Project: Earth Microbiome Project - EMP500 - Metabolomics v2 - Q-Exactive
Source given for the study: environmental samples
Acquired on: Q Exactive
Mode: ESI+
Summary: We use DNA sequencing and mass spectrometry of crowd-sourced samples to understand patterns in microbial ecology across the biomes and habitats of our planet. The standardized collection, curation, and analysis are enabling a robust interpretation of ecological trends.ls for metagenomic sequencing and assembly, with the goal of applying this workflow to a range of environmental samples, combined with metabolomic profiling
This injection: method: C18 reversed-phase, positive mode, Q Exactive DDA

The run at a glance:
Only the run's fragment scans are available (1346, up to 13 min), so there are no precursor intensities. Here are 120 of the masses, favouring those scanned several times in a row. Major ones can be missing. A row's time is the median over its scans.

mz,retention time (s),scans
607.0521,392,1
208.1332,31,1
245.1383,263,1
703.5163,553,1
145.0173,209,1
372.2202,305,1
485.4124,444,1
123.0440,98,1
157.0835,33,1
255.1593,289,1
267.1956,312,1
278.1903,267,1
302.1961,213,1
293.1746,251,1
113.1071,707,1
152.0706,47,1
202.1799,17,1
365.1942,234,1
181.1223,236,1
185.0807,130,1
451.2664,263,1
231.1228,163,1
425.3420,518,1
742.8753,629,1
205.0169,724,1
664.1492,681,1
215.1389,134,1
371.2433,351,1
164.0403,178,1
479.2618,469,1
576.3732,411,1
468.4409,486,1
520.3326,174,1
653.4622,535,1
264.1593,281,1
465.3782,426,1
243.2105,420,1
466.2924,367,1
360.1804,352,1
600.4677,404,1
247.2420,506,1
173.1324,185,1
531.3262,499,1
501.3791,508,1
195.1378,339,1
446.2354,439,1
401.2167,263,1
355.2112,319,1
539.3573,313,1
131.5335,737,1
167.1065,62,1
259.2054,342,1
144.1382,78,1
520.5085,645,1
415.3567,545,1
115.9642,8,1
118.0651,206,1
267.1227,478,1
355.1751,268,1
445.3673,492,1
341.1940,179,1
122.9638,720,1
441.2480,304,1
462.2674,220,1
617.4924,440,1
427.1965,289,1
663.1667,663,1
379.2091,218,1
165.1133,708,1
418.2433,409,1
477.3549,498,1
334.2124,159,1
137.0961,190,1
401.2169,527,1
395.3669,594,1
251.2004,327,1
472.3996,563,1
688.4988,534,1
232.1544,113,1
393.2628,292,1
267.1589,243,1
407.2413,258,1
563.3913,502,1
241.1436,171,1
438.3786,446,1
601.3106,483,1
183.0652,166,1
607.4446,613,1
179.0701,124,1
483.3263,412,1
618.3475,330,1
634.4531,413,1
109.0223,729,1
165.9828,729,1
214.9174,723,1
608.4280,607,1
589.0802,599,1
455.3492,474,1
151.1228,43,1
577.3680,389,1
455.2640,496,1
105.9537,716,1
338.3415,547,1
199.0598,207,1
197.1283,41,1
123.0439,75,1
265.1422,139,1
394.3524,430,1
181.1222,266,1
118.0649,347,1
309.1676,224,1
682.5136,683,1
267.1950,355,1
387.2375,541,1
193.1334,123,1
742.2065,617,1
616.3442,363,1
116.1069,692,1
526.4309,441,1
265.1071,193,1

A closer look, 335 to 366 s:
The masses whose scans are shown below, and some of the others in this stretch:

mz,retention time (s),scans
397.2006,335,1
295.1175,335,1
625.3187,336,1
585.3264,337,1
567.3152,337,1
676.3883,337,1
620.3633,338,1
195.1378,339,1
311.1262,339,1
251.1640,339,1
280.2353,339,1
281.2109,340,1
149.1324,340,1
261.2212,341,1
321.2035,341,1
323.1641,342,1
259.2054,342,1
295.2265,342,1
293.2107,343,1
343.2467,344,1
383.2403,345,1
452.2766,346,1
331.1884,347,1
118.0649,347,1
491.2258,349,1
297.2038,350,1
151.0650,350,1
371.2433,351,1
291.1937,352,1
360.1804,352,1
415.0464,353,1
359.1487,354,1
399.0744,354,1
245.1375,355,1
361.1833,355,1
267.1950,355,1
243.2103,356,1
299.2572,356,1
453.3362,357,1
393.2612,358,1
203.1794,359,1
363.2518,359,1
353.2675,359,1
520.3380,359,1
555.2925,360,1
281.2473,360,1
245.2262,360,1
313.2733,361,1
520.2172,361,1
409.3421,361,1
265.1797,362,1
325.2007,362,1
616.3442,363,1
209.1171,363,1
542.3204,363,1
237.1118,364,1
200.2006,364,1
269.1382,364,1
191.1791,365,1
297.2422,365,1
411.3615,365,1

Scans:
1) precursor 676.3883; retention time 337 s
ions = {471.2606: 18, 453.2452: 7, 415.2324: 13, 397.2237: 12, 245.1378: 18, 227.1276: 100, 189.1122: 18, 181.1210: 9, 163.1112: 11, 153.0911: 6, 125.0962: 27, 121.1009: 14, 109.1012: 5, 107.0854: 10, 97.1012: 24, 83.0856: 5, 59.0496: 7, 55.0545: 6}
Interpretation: Fragments with one fitting formula: 153.0911 C9H13O2+, 125.0962 C8H13O+, 121.1009 C9H13+, 109.1012 C8H13+, 107.0854 C8H11+, 97.1012 C7H13+, 83.0856 C6H11+, 59.0496 C3H7O+, 55.0545 C4H7+.

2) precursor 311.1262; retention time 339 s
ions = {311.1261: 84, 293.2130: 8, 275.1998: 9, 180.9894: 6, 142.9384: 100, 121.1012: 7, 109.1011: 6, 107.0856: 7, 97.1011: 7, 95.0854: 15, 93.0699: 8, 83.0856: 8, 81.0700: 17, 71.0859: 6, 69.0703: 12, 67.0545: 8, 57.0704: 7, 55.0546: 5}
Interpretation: Fragments with one fitting formula: 121.1012 C9H13+, 109.1011 C8H13+, 107.0856 C8H11+, 97.1011 C7H13+, 95.0854 C7H11+, 93.0699 C7H9+, 83.0856 C6H11+, 81.0700 C6H9+, 71.0859 C5H11+, 69.0703 C5H9+, 67.0545 C5H7+, 57.0704 C4H9+, 55.0546 C4H7+.

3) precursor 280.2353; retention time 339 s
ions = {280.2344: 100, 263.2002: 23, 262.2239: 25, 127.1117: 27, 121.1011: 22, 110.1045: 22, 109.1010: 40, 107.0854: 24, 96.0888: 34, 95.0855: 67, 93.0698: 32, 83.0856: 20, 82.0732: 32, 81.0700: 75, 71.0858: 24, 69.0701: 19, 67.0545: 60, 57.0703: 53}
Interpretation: Ion formula C18H31O2+; adduct and structure open. Estimated probability 0.98. Likely class: Fatty Acyls. What was isolated is the M+1 isotope of that ion.

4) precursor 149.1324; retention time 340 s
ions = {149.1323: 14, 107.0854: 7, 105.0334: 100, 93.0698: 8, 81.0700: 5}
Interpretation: Ion formula C11H17+; adduct and structure open. This scan alone may not settle the call.

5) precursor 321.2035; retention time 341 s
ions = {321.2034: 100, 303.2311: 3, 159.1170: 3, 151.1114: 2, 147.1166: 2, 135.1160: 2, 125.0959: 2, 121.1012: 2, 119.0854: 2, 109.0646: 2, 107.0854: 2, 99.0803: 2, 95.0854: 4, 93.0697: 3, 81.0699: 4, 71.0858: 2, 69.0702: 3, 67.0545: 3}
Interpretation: Best ion formula, uncertain: C17H30NaO4+. Another ion of the same compound would help confirm this. Estimated probability 0.78.
Peak formulas, by exact mass: 321.2034 precursor; 159.1170 C12H15+; 151.1114 C10H15O+ (C7H15NaO3 lost); 147.1166 C11H15+; 135.1160 C10H15+ (C7H15NaO4 lost); 125.0959 C8H13O+ (C9H17NaO3 lost); 121.1012 C9H13+; 119.0854 C9H11+; 109.0646 C7H9O+; 107.0854 C8H11+; 99.0803 C6H11O+; 95.0854 C7H11+; 93.0697 C7H9+; 81.0699 C6H9+; 71.0858 C5H11+; 69.0702 C5H9+; 67.0545 C5H7+

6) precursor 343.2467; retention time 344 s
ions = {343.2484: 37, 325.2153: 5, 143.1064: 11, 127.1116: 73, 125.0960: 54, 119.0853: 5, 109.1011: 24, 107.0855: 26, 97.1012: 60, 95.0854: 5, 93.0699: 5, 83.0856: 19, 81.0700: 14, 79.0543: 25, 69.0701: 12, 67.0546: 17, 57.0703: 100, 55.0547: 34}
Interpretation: Best ion formula, uncertain: C19H35O5+.
Peak formulas, by exact mass: 343.2484 precursor; 143.1064 C8H15O2+; 127.1116 C8H15O+; 125.0960 C8H13O+; 119.0853 C9H11+; 109.1011 C8H13+; 107.0855 C8H11+; 97.1012 C7H13+; 95.0854 C7H11+; 93.0699 C7H9+; 83.0856 C6H11+; 81.0700 C6H9+; 79.0543 C6H7+; 69.0701 C5H9+; 67.0546 C5H7+; 57.0703 C4H9+; 55.0547 C4H7+

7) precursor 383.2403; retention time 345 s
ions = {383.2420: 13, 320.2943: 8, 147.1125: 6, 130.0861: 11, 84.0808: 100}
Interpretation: Candidate ion formulas, none certain: C17H31N6O4+ 0.37. Fragments with one fitting formula: 147.1125 C6H15N2O2+, 130.0861 C6H12NO2+, 84.0808 C5H10N+. Possible markers: 84.0808 (lysine or pipecolate immonium).

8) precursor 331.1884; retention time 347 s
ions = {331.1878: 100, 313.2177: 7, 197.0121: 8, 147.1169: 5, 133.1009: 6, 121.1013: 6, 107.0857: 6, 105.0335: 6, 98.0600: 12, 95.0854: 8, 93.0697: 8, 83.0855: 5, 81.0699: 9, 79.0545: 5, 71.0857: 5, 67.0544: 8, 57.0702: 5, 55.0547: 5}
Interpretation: Best ion formula, uncertain: C18H28NaO4+. This scan alone may not settle the call. Estimated probability 0.79.
Peak formulas, by exact mass: 331.1878 precursor; 147.1169 C11H15+ (C7H13NaO4 lost); 133.1009 C10H13+ (C8H15NaO4 lost); 121.1013 C9H13+; 107.0857 C8H11+; 105.0335 C7H5O+; 95.0854 C7H11+; 93.0697 C7H9+; 83.0855 C6H11+; 81.0699 C6H9+; 79.0545 C6H7+; 71.0857 C5H11+; 67.0544 C5H7+; 57.0702 C4H9+; 55.0547 C4H7+

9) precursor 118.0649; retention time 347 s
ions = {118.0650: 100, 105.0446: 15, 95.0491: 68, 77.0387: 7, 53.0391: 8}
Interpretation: Best ion formula, uncertain: C8H8N+.

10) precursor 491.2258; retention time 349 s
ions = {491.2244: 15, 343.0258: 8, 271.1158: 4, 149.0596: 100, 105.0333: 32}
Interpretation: Likely formula C24H36O9 ([M+Na]+, ion C24H36NaO9+). Estimated probability 0.90.
Peak formulas, by exact mass: 491.2244 precursor; 271.1158 C11H20NaO6+; 149.0596 C9H9O2+; 105.0333 C7H5O+

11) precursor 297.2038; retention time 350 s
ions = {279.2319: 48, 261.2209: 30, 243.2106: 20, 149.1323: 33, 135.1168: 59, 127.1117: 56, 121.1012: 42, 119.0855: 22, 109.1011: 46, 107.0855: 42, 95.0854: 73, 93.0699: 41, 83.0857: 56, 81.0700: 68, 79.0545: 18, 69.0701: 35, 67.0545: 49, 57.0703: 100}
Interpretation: Fragments with one fitting formula: 127.1117 C8H15O+, 95.0854 C7H11+, 93.0699 C7H9+, 83.0857 C6H11+, 81.0700 C6H9+, 79.0545 C6H7+, 69.0701 C5H9+, 67.0545 C5H7+, 57.0703 C4H9+.

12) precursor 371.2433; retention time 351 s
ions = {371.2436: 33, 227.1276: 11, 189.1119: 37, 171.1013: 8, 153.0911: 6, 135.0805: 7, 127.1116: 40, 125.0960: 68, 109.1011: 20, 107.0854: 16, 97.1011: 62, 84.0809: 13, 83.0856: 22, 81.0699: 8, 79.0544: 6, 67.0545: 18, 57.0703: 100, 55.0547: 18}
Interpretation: Fragments with one fitting formula: 171.1013 C9H15O3+, 153.0911 C9H13O2+, 135.0805 C9H11O+, 127.1116 C8H15O+, 125.0960 C8H13O+, 109.1011 C8H13+, 107.0854 C8H11+, 97.1011 C7H13+, 84.0809 C5H10N+, 83.0856 C6H11+, 81.0699 C6H9+, 79.0544 C6H7+, 67.0545 C5H7+, 57.0703 C4H9+, 55.0547 C4H7+.

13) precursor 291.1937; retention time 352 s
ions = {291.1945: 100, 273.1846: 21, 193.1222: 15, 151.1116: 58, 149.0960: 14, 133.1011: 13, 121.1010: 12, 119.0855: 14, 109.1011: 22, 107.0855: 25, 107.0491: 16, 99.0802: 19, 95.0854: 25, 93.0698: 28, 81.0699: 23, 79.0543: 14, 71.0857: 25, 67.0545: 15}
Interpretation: Fragments with one fitting formula: 151.1116 C10H15O+, 149.0960 C10H13O+, 133.1011 C10H13+, 121.1010 C9H13+, 119.0855 C9H11+, 109.1011 C8H13+, 107.0855 C8H11+, 107.0491 C7H7O+, 99.0802 C6H11O+, 95.0854 C7H11+, 93.0698 C7H9+, 81.0699 C6H9+, 79.0543 C6H7+, 71.0857 C5H11+, 67.0545 C5H7+.

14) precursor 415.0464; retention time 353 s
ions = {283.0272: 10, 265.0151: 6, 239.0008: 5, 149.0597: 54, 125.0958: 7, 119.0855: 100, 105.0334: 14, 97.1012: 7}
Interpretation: Fragments with one fitting formula: 125.0958 C8H13O+, 119.0855 C9H11+, 97.1012 C7H13+.

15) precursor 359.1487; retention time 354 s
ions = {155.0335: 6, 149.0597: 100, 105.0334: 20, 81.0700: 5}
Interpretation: [M+H]+ of C20H22O6; best candidate, uncertain: Triethylene glycol dibenzoate, O=C(OCCOCCOCCOC(=O)c1ccccc1)c1ccccc1. Estimated probability 0.59.
Peak formulas, by exact mass: 155.0335 C7H7O4+; 149.0597 C9H9O2+; 105.0334 C7H5O+; 81.0700 C6H9+
Ranked candidates for C20H22O6 [M+H]+: Triethylene glycol dibenzoate, O=C(OCCOCCOCCOC(=O)c1ccccc1)c1ccccc1 (59%); not listed (41%)

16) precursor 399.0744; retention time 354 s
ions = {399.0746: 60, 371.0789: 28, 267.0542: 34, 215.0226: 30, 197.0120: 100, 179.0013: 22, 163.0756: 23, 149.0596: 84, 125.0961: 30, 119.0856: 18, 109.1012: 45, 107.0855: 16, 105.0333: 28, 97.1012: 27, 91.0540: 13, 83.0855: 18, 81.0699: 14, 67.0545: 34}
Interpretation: Level 4: C17H18O9S | [M+H]+.
Peak formulas, by exact mass: 399.0746 precursor; 371.0789 C16H19O8S+ (CO lost); 267.0542 C9H15O7S+ (C8H4O2 lost); 215.0226 C5H11O7S+ (C12H8O2 lost); 197.0120 C5H9O6S+; 179.0013 C5H7O5S+; 163.0756 C10H11O2+; 149.0596 C9H9O2+; 125.0961 C8H13O+; 119.0856 C9H11+; 109.1012 C8H13+; 107.0855 C8H11+; 105.0333 C7H5O+; 97.1012 C7H13+; 91.0540 C7H7+; 83.0855 C6H11+; 81.0699 C6H9+; 67.0545 C5H7+

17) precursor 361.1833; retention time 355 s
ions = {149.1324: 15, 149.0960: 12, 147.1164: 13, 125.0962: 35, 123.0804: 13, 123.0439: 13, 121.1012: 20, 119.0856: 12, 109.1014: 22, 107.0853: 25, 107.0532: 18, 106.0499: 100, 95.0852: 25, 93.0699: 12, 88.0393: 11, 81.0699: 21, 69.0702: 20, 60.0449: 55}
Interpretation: Fragments with one fitting formula: 149.1324 C11H17+, 149.0960 C10H13O+, 147.1164 C11H15+, 125.0962 C8H13O+, 123.0804 C8H11O+, 123.0439 C7H7O2+, 121.1012 C9H13+, 119.0856 C9H11+, 109.1014 C8H13+, 107.0853 C8H11+, 106.0499 C3H8NO3+, 95.0852 C7H11+, 93.0699 C7H9+, 88.0393 C3H6NO2+, 81.0699 C6H9+, 69.0702 C5H9+, 60.0449 C2H6NO+.

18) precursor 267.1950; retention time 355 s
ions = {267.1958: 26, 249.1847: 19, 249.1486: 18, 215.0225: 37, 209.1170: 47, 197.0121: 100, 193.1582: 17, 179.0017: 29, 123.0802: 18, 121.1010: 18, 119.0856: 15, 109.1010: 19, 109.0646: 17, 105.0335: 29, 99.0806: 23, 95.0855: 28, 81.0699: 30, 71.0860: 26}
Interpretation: Best ion formula, uncertain: C16H27O3+. Estimated probability 0.78.
Peak formulas, by exact mass: 267.1958 precursor; 249.1847 C16H25O2+ (H2O lost); 209.1170 C12H17O3+ (C4H10 lost); 193.1582 C13H21O+ (C3H6O2 lost); 123.0802 C8H11O+ (C8H16O2 lost); 121.1010 C9H13+ (C7H14O3 lost); 119.0856 C9H11+ (C7H16O3 lost); 109.1010 C8H13+ (C8H14O3 lost); 109.0646 C7H9O+ (C9H18O2 lost); 105.0335 C7H5O+; 99.0806 C6H11O+ (C10H16O2 lost); 95.0855 C7H11+ (C9H16O3 lost); 81.0699 C6H9+ (C10H18O3 lost); 71.0860 C5H11+ (C11H16O3 lost)

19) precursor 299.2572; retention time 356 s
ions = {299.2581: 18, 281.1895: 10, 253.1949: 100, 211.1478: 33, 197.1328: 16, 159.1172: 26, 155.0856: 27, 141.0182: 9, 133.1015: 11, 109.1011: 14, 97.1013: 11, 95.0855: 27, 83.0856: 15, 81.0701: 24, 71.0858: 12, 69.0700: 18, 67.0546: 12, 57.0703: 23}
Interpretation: Best ion formula, uncertain: C18H35O3+. Estimated probability 0.89.
Peak formulas, by exact mass: 299.2581 precursor; 159.1172 C12H15+; 133.1015 C10H13+; 109.1011 C8H13+ (C10H22O3 lost); 97.1013 C7H13+; 95.0855 C7H11+; 83.0856 C6H11+; 81.0701 C6H9+; 71.0858 C5H11+; 69.0700 C5H9+; 67.0546 C5H7+; 57.0703 C4H9+
Ranked candidates for C18H34O3 [M+H]+: FA 18:1+1O, CCCCCCCCC1OC1CCCCCCCC(=O)O (7%); not listed (93%)

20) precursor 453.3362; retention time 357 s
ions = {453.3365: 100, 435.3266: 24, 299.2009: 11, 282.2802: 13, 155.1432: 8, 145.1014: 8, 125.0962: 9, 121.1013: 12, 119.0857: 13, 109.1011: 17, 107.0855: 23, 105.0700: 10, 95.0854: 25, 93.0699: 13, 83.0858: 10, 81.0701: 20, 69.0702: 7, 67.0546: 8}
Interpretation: Ion formula C30H45O3+; adduct and structure open. Estimated probability 1.00.
Peak formulas, by exact mass: 453.3365 precursor; 435.3266 C30H43O2+ (H2O lost); 299.2009 C20H27O2+ (C10H18O lost); 155.1432 C10H19O+; 145.1014 C11H13+; 125.0962 C8H13O+; 121.1013 C9H13+; 119.0857 C9H11+; 109.1011 C8H13+; 107.0855 C8H11+; 105.0700 C8H9+; 95.0854 C7H11+; 93.0699 C7H9+; 83.0858 C6H11+; 81.0701 C6H9+; 69.0702 C5H9+; 67.0546 C5H7+

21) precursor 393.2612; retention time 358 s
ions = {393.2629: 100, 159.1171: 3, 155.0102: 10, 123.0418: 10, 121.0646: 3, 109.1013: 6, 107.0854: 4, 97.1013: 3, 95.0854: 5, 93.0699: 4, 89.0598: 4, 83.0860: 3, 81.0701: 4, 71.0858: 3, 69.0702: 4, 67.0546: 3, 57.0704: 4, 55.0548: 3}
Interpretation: Ion formula C21H38NaO5+; adduct and structure open. Another ion of the same compound would help confirm this. Estimated probability 0.91.
Peak formulas, by exact mass: 393.2629 precursor; 159.1171 C12H15+; 123.0418 C5H8NaO2+; 121.0646 C8H9O+; 109.1013 C8H13+; 107.0854 C8H11+; 97.1013 C7H13+; 95.0854 C7H11+; 93.0699 C7H9+; 83.0860 C6H11+; 81.0701 C6H9+; 71.0858 C5H11+; 69.0702 C5H9+; 67.0546 C5H7+; 57.0704 C4H9+; 55.0548 C4H7+

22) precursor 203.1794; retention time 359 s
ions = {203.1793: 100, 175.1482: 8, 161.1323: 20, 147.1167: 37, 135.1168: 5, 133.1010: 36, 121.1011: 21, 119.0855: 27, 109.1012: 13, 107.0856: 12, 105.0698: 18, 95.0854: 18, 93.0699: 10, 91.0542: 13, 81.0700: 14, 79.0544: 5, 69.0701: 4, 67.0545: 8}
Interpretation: Ion formula C15H23+; adduct and structure open. Estimated probability 1.00.
Peak formulas, by exact mass: 203.1793 precursor; 175.1482 C13H19+ (C2H4 lost); 161.1323 C12H17+ (C3H6 lost); 147.1167 C11H15+ (C4H8 lost); 135.1168 C10H15+ (C5H8 lost); 133.1010 C10H13+ (C5H10 lost); 121.1011 C9H13+ (C6H10 lost); 119.0855 C9H11+ (C6H12 lost); 109.1012 C8H13+ (C7H10 lost); 107.0856 C8H11+ (C7H12 lost); 105.0698 C8H9+ (C7H14 lost); 95.0854 C7H11+ (C8H12 lost); 93.0699 C7H9+ (C8H14 lost); 91.0542 C7H7+ (C8H16 lost); 81.0700 C6H9+ (C9H14 lost); 79.0544 C6H7+ (C9H16 lost); 69.0701 C5H9+ (C10H14 lost); 67.0545 C5H7+ (C10H16 lost)

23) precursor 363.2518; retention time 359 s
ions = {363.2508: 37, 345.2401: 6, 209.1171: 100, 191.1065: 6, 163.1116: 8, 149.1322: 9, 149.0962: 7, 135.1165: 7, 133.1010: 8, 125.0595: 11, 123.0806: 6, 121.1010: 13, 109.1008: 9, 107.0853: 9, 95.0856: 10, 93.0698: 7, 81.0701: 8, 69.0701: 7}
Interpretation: Ion formula C22H35O4+; adduct and structure open. Estimated probability 0.99.
Peak formulas, by exact mass: 363.2508 precursor; 209.1171 C12H17O3+ (C10H18O lost); 191.1065 C12H15O2+ (C10H20O2 lost); 163.1116 C11H15O+; 149.1322 C11H17+; 149.0962 C10H13O+; 135.1165 C10H15+; 133.1010 C10H13+; 125.0595 C7H9O2+; 123.0806 C8H11O+; 121.1010 C9H13+; 109.1008 C8H13+; 107.0853 C8H11+; 95.0856 C7H11+; 93.0698 C7H9+; 81.0701 C6H9+; 69.0701 C5H9+

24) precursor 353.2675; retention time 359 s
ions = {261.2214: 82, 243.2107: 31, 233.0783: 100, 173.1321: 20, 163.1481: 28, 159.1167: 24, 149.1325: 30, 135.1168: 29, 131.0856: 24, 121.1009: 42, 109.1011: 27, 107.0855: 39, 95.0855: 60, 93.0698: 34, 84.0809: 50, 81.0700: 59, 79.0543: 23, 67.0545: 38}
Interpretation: Ion C21H37O4+; neutral C21H36O4, RDBE 4; structure open.
Peak formulas, by exact mass: 261.2214 C18H29O+ (C3H8O3 lost); 243.2107 C18H27+; 173.1321 C13H17+; 163.1481 C12H19+ (C9H18O4 lost); 159.1167 C12H15+; 149.1325 C11H17+; 135.1168 C10H15+; 131.0856 C10H11+; 121.1009 C9H13+; 109.1011 C8H13+; 107.0855 C8H11+; 95.0855 C7H11+; 93.0698 C7H9+; 81.0700 C6H9+; 79.0543 C6H7+; 67.0545 C5H7+

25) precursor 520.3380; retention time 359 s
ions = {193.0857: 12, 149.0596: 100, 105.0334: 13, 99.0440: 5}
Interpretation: Ion formula C26H51NO7P+; adduct and structure open. Estimated probability 1.00.
Peak formulas, by exact mass: 193.0857 C11H13O3+; 149.0596 C9H9O2+; 105.0334 C7H5O+; 99.0440 C5H7O2+

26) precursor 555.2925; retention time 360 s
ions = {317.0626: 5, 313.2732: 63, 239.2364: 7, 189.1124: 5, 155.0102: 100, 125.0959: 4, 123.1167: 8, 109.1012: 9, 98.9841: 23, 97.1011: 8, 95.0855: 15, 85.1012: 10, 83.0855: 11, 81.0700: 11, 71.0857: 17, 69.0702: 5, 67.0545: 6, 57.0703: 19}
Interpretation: Likely the lipid LPI 16:0 (C25H49O12P, [M+H-H2O]+). Estimated probability 0.82.
Peak formulas, by exact mass: 317.0626 C9H18O10P+; 313.2732 C19H37O3+; 239.2364 C16H31O+; 189.1124 C9H17O4+; 155.0102 C3H8O5P+; 125.0959 C8H13O+; 123.1167 C9H15+; 109.1012 C8H13+; 98.9841 H4O4P+; 97.1011 C7H13+; 95.0855 C7H11+; 85.1012 C6H13+; 83.0855 C6H11+; 81.0700 C6H9+; 71.0857 C5H11+; 69.0702 C5H9+; 67.0545 C5H7+; 57.0703 C4H9+

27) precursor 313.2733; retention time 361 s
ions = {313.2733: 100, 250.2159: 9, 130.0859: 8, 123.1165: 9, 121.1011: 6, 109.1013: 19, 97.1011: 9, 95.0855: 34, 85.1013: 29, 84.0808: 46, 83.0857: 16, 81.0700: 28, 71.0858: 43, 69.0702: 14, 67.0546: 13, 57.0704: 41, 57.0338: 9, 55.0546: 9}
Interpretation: Fragments with one fitting formula: 123.1165 C9H15+, 109.1013 C8H13+, 97.1011 C7H13+, 95.0855 C7H11+, 85.1013 C6H13+, 84.0808 C5H10N+, 83.0857 C6H11+, 81.0700 C6H9+, 71.0858 C5H11+, 69.0702 C5H9+, 67.0546 C5H7+, 57.0704 C4H9+, 57.0338 C3H5O+, 55.0546 C4H7+. Possible markers: 84.0808 (lysine or pipecolate immonium).

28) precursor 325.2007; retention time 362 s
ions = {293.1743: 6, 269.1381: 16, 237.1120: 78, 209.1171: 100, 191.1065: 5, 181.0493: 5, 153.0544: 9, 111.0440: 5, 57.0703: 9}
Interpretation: Likely formula C18H28O5 ([M+H]+, ion C18H29O5+). Estimated probability 0.84.
Peak formulas, by exact mass: 293.1743 C17H25O4+ (CH4O lost); 269.1381 C14H21O5+ (C4H8 lost); 237.1120 C13H17O4+ (C5H12O lost); 209.1171 C12H17O3+ (C6H12O2 lost); 191.1065 C12H15O2+ (C6H14O3 lost); 181.0493 C9H9O4+ (C9H20O lost); 153.0544 C8H9O3+ (C10H20O2 lost); 111.0440 C6H7O2+; 57.0703 C4H9+

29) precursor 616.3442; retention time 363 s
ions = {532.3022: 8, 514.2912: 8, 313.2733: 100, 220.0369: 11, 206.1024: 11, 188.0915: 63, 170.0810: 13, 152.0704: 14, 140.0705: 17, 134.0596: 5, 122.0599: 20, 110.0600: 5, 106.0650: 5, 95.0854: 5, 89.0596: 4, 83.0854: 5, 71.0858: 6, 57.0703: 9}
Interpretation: Likely formula C27H54NO12P ([M+H]+, ion C27H55NO12P+). Estimated probability 0.95. Likely class: Glycerophospholipids.
Peak formulas, by exact mass: 532.3022 C26H47NO8P+; 514.2912 C26H45NO7P+; 313.2733 C19H37O3+; 220.0369 C7H11NO5P+; 206.1024 C8H16NO5+; 188.0915 C8H14NO4+; 170.0810 C8H12NO3+; 152.0704 C8H10NO2+; 140.0705 C7H10NO2+; 134.0596 C8H8NO+; 122.0599 C7H8NO+; 110.0600 C6H8NO+; 106.0650 C7H8N+; 95.0854 C7H11+; 89.0596 C4H9O2+; 83.0854 C6H11+; 71.0858 C5H11+; 57.0703 C4H9+
Ranked candidates for C27H54NO12P [M+H]+: CCCCCCCCCCCCCCCC(=O)OCC(O)COP(=O)(O)OCCNCC1(O)OCC(O)C(O)C1O (24%); CCCCCCCCCCCCCCCC(=O)OC(CO)COP(=O)(O)OCCNCC1(O)OCC(O)C(O)C1O (9%); not listed (67%)

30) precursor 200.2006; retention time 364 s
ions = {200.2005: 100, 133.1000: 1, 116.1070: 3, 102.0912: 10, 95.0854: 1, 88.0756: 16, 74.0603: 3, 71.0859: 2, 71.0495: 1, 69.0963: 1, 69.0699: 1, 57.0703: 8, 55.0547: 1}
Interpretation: Likely Dodecanamide, CCCCCCCCCCCC(N)=O or a close isomer (C12H25NO, [M+H]+). Estimated probability 0.76.
Peak formulas, by exact mass: 200.2005 precursor; 116.1070 C6H14NO+ (C6H12 lost); 102.0912 C5H12NO+ (C7H14 lost); 95.0854 C7H11+; 88.0756 C4H10NO+ (C8H16 lost); 74.0603 C3H8NO+ (C9H18 lost); 71.0859 C5H11+ (C7H15NO lost); 71.0495 C4H7O+ (C8H19N lost); 69.0699 C5H9+ (C7H17NO lost); 57.0703 C4H9+ (C8H17NO lost); 55.0547 C4H7+ (C8H19NO lost)

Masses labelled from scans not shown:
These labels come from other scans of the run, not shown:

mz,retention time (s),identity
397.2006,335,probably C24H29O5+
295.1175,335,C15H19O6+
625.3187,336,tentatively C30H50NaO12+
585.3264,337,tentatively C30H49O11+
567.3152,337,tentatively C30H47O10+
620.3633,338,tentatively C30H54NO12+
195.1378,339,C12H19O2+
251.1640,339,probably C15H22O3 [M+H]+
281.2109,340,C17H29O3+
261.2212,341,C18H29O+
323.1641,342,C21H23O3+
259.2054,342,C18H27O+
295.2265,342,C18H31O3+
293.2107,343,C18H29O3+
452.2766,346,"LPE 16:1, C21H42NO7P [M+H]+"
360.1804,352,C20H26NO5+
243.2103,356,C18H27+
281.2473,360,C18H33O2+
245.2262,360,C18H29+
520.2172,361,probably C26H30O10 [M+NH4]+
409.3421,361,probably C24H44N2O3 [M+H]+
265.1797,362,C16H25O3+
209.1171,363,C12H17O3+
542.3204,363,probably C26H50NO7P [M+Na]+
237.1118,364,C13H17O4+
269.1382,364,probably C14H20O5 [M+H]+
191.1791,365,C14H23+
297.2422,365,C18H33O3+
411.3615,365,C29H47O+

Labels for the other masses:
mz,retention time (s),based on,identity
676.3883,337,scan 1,no label
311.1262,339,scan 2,no label
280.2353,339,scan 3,perhaps an isotope peak of C18H31O2+
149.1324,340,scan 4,probably C11H17+
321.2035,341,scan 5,tentatively C17H30NaO4+
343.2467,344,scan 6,tentatively C19H35O5+
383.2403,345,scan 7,no label
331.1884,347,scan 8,tentatively C18H28NaO4+
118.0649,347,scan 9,tentatively C8H8N+
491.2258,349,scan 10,probably C24H36O9 [M+Na]+
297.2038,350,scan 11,no label
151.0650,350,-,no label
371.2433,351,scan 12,no label
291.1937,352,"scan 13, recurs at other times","no label (perhaps background, or a peak's tail)"
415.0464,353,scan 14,no label
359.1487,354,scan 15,"tentatively Triethylene glycol dibenzoate, C20H22O6 [M+H]+, usually a lab contaminant"
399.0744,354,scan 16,probably C17H18O9S [M+H]+
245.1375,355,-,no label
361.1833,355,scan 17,no label
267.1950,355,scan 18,tentatively C16H27O3+
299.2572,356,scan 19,tentatively C18H35O3+
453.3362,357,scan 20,C30H45O3+
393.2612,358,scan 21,probably C21H38NaO5+
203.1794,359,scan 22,C15H23+
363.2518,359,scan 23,C22H35O4+
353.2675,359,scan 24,C21H37O4+
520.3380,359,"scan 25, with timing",probably [M+H]+ of the molecule that gives 542.3204 (C26H50NO7P)
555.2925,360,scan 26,"likely LPI 16:0, C25H49O12P [M+H-H2O]+"
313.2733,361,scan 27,no label
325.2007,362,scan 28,probably C18H28O5 [M+H]+
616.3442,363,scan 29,probably C27H54NO12P [M+H]+
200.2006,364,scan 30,"likely Dodecanamide or an isomer, C12H25NO [M+H]+, usually a lab contaminant"

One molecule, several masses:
- At 363 s, 2 masses probably come from one molecule, C26H50NO7P: 542.3204 [M+Na]+ and 520.3380 [M+H]+.